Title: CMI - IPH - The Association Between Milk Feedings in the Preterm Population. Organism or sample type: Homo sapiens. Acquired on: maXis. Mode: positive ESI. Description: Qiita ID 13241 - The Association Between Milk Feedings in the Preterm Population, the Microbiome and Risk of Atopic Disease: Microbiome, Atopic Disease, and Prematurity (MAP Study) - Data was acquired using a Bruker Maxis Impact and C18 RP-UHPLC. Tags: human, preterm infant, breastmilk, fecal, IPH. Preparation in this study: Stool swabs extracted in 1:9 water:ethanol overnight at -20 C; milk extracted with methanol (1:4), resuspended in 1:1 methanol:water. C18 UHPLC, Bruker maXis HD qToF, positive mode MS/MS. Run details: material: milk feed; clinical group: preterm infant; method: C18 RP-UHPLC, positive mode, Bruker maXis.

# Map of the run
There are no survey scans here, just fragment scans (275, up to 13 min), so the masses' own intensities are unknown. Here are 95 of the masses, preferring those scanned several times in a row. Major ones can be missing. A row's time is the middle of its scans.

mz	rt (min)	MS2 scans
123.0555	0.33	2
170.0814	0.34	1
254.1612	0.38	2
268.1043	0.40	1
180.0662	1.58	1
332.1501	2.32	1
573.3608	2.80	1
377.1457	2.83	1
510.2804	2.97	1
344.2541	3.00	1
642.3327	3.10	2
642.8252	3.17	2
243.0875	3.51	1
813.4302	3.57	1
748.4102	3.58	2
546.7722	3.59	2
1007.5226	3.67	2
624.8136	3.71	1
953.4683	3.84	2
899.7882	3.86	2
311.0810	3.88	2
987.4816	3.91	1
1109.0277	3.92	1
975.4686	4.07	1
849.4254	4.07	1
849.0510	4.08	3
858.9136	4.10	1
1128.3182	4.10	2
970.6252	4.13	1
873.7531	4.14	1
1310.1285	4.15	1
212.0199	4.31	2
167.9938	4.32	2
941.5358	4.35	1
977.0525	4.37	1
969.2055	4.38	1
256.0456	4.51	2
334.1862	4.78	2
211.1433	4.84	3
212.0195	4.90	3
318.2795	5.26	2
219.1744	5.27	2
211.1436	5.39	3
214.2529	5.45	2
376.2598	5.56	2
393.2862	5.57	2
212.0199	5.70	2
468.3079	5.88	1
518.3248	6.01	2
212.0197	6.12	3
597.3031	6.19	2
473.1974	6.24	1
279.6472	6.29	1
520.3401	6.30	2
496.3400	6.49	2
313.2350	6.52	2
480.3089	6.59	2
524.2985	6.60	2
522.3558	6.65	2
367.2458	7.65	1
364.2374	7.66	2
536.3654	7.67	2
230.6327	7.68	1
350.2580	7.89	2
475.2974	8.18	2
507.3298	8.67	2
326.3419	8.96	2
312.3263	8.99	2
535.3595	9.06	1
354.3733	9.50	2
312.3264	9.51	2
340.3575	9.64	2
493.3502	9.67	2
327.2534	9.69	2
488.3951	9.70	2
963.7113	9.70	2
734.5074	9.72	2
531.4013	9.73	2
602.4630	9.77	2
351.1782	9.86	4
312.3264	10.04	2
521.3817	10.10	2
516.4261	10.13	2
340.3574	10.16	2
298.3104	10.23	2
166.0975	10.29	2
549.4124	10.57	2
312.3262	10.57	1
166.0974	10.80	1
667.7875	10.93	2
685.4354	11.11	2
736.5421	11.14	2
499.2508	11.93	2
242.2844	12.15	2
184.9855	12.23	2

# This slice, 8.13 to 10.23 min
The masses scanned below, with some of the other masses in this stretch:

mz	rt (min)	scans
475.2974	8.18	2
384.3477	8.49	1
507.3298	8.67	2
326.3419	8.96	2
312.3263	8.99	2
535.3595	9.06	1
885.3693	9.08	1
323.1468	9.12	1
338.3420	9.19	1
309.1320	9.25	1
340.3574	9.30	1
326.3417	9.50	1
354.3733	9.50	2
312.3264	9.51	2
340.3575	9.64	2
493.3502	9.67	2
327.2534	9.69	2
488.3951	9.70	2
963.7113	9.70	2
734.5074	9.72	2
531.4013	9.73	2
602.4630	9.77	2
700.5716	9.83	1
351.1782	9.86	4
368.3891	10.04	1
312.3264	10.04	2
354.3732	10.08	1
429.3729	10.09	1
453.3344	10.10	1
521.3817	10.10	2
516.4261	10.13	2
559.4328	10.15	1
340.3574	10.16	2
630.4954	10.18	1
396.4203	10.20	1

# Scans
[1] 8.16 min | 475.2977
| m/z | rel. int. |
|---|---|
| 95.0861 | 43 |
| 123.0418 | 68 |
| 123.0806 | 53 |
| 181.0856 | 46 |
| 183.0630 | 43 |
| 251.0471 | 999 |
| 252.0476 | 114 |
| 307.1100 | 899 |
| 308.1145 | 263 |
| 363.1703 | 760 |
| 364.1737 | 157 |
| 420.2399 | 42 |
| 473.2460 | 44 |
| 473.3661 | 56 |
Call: Ion C28H44O4P+, likely [M+H]+ of C28H43O4P; structure open. Estimated probability 0.89. Likely class: Organic phosphoric acids and derivatives.
Fragment ions: 95.0861: C7H11+; 123.0806: C8H11O+; 251.0471: C12H12O4P+; 307.1100: C16H20O4P+ loss of C12H24

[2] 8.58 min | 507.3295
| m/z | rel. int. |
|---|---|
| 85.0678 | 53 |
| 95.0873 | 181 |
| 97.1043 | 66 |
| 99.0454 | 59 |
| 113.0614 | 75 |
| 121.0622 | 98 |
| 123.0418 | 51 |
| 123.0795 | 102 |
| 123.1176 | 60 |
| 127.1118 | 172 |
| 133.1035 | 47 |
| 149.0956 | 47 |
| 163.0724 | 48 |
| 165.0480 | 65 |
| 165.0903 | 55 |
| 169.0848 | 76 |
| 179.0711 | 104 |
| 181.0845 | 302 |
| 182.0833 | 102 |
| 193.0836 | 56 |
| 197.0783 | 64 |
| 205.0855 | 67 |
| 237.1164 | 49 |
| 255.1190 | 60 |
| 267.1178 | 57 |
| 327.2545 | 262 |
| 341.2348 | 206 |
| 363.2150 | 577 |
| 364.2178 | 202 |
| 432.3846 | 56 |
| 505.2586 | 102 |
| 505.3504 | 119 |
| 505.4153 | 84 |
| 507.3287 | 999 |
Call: Tentative composition C27H48NaO7+. Estimated probability 0.54.
Fragment ions: 99.0454: C5H7O2+; 121.0622: C6H10NaO+; 123.0418: C5H8NaO2+; 123.1176: C9H15+; 127.1118: C8H15O+; 149.0956: C10H13O+; 169.0848: C7H14NaO3+; 179.0711: C10H11O3+; 181.0845: C8H14NaO3+; 193.0836: C9H14NaO3+; 197.0783: C8H14NaO4+; 327.2545: C19H35O4+ loss of C8H13NaO3; 363.2150: C19H32NaO5+ loss of C8H16O2; 507.3287: precursor

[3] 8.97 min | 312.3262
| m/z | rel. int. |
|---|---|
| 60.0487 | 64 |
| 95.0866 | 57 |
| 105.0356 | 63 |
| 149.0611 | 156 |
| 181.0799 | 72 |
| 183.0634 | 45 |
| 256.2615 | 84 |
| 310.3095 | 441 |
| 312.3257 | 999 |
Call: Tentative composition C20H42NO+. A better scan would help confirm this.

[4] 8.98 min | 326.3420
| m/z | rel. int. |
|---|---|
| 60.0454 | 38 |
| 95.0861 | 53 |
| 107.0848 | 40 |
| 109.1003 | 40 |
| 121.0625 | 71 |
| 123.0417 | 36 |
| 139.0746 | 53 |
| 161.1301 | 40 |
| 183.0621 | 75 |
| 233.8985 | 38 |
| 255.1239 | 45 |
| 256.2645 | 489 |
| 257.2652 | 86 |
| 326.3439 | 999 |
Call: Ion C21H44NO+, likely [M+H]+ of C21H43NO; structure open. Estimated probability 0.93. Likely class: Fatty Acyls. A better scan would help confirm this.
Fragment ions: 60.0454: C2H6NO+; 95.0861: C7H11+; 256.2645: C16H34NO+ loss of C5H10; 326.3439: precursor
Structure candidates for C21H43NO [M+H]+, most likely first: amylamine-C16:0, CCCCCCCCCCCCCCCC(=O)NCCCCC 0.15; N-(3-methylbutyl)hexadecanamide, CCCCCCCCCCCCCCCC(=O)NCCC(C)C 0.09; CCCCCCCCCCCCCCCC(=O)NCC(C)CC (in silico) 0.05; something else 0.71

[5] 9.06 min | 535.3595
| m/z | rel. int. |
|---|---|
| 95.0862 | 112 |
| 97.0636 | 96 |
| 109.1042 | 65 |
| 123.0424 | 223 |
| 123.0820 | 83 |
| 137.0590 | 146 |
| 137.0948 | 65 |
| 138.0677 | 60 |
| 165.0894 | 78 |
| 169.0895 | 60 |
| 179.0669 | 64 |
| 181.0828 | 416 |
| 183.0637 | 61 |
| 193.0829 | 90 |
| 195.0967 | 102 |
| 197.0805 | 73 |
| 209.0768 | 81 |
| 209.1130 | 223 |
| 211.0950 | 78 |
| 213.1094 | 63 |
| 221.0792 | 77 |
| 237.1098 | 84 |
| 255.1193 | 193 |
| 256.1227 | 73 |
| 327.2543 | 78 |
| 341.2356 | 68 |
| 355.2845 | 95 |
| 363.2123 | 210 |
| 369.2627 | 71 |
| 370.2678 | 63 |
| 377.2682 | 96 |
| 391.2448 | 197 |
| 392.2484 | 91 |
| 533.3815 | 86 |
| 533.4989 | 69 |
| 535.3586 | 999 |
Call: By mass alone: 95.0862 C7H11+.

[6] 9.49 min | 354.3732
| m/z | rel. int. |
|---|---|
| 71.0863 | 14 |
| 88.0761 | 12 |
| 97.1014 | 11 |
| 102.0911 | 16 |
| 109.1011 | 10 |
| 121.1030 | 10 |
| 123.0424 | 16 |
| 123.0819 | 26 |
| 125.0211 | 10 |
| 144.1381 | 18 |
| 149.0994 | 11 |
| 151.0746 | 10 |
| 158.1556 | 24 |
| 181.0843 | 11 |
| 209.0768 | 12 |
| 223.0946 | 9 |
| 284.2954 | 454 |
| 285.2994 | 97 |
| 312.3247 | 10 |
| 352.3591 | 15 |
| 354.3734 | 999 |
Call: Ion C23H48NO+, likely [M+H]+ of C23H47NO; structure open. A better scan would help confirm this. Estimated probability 0.84.
Fragment ions: 144.1381: C8H18NO+; 284.2954: C18H38NO+ loss of C5H10; 354.3734: precursor

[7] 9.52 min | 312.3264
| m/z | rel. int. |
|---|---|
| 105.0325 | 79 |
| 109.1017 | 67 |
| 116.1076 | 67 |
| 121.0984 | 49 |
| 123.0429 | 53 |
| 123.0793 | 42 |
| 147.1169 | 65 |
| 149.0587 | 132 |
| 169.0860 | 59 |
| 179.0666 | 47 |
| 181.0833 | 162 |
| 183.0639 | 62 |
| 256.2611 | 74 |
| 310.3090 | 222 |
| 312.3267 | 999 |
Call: Tentative composition C20H42NO+. A better scan would help confirm this.

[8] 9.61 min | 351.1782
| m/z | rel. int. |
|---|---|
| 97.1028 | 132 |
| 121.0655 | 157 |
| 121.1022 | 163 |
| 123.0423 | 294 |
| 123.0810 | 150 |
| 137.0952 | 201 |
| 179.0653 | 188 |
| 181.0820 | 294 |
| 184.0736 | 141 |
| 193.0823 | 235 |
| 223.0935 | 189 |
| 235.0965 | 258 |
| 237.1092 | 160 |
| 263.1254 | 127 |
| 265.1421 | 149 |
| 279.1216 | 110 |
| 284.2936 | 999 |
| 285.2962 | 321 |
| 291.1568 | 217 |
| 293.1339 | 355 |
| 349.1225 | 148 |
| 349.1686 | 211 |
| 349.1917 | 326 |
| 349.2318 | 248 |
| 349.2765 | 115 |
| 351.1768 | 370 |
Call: Tentative composition C17H28NaO6+. A better scan would help confirm this.

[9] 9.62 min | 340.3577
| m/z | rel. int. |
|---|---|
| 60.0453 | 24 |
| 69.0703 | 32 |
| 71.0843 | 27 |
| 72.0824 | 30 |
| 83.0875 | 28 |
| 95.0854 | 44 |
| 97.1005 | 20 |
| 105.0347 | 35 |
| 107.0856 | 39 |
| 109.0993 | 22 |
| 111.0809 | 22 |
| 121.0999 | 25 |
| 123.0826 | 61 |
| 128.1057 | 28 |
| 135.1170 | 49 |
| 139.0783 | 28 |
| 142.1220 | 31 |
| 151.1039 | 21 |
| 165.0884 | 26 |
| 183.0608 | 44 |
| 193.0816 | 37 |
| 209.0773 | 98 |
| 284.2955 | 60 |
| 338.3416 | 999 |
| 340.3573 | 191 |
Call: Composition C22H46NO+; not identified further.

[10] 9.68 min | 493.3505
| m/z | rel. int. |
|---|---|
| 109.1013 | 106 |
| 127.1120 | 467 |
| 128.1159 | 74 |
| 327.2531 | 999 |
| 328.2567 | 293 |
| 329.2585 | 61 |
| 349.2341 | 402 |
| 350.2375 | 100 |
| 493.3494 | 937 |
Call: Tentative composition C27H50NaO6+.
Fragment ions: 109.1013: C8H13+; 127.1120: C8H15O+; 327.2531: C19H35O4+ loss of C8H15NaO2; 493.3494: precursor

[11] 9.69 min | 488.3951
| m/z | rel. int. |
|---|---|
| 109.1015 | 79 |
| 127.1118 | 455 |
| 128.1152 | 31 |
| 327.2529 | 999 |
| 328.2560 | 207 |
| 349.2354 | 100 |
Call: Tentative composition C27H54NO6+.

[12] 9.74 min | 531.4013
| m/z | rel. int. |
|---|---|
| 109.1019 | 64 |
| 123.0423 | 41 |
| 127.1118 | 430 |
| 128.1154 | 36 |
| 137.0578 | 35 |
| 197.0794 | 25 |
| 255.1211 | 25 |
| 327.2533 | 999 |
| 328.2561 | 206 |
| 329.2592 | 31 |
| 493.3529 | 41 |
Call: By mass alone: 127.1118 C8H15O+, 109.1019 C8H13+.

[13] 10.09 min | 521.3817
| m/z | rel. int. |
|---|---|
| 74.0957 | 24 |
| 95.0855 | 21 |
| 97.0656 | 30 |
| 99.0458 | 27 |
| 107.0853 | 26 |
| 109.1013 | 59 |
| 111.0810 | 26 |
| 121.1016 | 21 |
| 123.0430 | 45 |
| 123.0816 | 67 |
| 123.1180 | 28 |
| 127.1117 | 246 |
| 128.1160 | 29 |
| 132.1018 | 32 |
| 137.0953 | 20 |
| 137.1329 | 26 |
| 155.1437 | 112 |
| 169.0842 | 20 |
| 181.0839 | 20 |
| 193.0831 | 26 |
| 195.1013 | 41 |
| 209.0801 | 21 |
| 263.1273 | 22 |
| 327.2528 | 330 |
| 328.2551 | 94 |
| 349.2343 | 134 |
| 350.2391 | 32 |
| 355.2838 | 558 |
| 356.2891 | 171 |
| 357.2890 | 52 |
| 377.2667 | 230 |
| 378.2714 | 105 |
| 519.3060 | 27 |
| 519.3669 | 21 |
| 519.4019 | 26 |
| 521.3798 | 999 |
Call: By mass alone: 155.1437 C10H19O+, 127.1117 C8H15O+, 109.1013 C8H13+, 97.0656 C6H9O+.

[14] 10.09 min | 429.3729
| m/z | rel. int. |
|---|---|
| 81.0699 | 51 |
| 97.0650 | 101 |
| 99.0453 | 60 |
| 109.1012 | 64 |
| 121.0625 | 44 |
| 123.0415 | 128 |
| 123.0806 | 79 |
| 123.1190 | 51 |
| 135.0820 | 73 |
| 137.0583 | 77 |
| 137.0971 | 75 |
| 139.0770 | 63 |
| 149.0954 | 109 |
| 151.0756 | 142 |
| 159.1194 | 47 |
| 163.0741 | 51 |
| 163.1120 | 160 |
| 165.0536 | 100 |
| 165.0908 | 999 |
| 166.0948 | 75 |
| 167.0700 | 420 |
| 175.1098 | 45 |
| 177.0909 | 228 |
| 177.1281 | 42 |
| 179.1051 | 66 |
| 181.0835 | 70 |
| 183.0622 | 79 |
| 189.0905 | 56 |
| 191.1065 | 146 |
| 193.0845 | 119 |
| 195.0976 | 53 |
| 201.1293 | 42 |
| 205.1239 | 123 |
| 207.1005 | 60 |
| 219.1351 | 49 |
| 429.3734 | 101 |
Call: Tentative composition C29H49O2+. Estimated probability 0.58.
Fragment ions: 81.0699: C6H9+; 97.0650: C6H9O+; 99.0453: C5H7O2+; 109.1012: C8H13+; 123.0806: C8H11O+; 137.0971: C9H13O+; 151.0756: C9H11O2+; 163.1120: C11H15O+; 165.0908: C10H13O2+; 177.0909: C11H13O2+; 177.1281: C12H17O+; 191.1065: C12H15O2+; 205.1239: C13H17O2+; 429.3734: precursor

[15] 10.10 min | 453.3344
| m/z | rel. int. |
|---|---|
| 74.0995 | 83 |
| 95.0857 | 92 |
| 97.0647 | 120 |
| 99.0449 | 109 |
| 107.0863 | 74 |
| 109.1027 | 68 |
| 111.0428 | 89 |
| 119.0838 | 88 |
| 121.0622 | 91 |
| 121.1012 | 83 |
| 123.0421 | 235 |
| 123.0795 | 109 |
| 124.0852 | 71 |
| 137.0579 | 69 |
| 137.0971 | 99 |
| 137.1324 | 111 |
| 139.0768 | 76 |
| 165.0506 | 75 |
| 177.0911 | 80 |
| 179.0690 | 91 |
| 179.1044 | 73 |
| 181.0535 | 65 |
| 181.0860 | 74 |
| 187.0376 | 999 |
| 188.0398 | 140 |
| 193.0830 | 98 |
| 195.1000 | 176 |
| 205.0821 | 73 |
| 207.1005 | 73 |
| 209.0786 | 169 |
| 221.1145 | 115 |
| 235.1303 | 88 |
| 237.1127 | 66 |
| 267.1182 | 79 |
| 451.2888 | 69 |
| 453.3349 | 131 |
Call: Tentative composition C28H46NaO3+. Estimated probability 0.54.
Fragment ions: 95.0857: C7H11+; 97.0647: C6H9O+; 99.0449: C5H7O2+; 107.0863: C8H11+; 111.0428: C4H8NaO2+; 121.0622: C6H10NaO+; 121.1012: C9H13+; 123.0421: C5H8NaO2+; 137.0579: C6H10NaO2+; 137.0971: C9H13O+; 137.1324: C10H17+; 139.0768: C8H11O2+; 177.0911: C11H13O2+; 179.0690: C8H12NaO3+; 179.1044: C9H16NaO2+; 181.0860: C10H13O3+; 187.0376: C9H8NaO3+; 195.1000: C9H16NaO3+; 207.1005: C10H16NaO3+; 235.1303: C12H20NaO3+; 453.3349: precursor

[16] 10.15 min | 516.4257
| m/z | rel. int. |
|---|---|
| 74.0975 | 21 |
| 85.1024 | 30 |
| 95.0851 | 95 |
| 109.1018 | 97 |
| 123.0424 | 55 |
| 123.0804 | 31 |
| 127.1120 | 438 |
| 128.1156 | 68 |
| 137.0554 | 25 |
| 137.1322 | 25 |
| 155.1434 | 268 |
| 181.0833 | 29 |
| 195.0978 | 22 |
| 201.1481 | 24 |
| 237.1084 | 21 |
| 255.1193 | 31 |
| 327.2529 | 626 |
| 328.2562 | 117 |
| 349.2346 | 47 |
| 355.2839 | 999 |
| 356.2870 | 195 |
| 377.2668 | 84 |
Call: Composition C29H58NO6+; not identified further.

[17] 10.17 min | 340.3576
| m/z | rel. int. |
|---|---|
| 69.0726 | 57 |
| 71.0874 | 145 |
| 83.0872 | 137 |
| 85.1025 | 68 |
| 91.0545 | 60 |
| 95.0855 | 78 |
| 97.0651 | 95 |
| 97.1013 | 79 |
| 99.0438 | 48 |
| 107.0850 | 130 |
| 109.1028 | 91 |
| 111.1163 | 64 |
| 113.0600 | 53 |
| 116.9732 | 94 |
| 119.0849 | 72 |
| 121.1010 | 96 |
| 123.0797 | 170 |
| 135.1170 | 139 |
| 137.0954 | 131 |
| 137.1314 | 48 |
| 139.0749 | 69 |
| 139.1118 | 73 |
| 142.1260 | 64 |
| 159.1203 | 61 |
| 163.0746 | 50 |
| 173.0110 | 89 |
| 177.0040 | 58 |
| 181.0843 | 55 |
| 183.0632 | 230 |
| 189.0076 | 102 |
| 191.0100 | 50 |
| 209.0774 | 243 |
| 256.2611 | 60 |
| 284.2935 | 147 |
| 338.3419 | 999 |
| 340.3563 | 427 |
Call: Tentative composition C22H46NO+. This spectrum alone may not be enough to confirm it.

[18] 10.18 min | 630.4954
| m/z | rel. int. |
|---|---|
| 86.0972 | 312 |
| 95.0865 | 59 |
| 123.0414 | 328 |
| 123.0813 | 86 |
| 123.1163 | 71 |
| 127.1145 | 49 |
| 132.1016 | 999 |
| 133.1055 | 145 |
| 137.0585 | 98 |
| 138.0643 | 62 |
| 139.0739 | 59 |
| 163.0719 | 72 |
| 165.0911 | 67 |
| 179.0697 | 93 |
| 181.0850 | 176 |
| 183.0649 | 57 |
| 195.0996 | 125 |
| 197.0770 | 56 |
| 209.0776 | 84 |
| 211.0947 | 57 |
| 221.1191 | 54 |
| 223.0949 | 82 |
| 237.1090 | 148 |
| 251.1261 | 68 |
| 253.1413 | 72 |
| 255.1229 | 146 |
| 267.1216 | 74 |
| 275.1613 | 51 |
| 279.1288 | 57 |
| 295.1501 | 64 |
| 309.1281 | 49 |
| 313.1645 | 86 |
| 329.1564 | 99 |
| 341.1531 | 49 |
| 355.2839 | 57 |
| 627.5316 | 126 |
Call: By mass alone: 123.0813 C8H11O+, 86.0972 C5H12N+. Often a marker: 86.0972 (leucine or isoleucine immonium); isomers are possible.

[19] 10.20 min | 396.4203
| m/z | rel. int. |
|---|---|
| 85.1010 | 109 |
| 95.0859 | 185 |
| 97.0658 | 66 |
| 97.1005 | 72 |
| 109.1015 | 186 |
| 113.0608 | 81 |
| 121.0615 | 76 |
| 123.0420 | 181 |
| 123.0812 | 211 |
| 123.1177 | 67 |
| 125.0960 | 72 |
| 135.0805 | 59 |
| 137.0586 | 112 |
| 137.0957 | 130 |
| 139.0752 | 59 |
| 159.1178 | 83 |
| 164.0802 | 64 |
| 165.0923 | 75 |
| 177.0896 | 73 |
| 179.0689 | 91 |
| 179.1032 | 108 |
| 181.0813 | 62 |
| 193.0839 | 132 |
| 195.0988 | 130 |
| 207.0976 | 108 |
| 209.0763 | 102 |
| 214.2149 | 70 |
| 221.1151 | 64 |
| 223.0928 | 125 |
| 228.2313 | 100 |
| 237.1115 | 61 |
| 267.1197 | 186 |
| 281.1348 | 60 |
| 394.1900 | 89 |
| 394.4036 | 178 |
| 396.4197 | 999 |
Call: Tentative composition C26H54NO+.

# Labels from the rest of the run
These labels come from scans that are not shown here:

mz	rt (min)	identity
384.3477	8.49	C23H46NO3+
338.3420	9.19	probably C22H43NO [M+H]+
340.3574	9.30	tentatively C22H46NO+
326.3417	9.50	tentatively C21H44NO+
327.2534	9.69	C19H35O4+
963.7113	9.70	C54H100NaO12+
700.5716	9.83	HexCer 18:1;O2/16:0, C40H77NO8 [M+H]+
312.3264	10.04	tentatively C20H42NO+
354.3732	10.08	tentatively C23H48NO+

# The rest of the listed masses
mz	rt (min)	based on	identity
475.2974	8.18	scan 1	probably C28H43O4P [M+H]+
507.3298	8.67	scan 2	tentatively C27H48NaO7+
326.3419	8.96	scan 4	probably C21H43NO [M+H]+
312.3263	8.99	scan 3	tentatively C20H42NO+
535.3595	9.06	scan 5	not assigned
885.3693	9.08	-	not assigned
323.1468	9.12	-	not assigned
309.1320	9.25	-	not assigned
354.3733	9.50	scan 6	probably C23H47NO [M+H]+
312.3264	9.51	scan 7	tentatively C20H42NO+
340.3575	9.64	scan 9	probably C22H46NO+
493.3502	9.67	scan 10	tentatively C27H50NaO6+
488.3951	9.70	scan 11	tentatively C27H54NO6+
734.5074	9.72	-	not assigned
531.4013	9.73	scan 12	not assigned
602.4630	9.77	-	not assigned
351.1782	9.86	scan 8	tentatively C17H28NaO6+
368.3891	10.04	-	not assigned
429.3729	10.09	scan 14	tentatively C29H49O2+
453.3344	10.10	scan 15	tentatively C28H46NaO3+
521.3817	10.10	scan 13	not assigned
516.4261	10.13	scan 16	probably C29H58NO6+
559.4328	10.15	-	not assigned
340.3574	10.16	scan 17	tentatively C22H46NO+
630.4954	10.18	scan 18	not assigned
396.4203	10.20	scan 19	tentatively C26H54NO+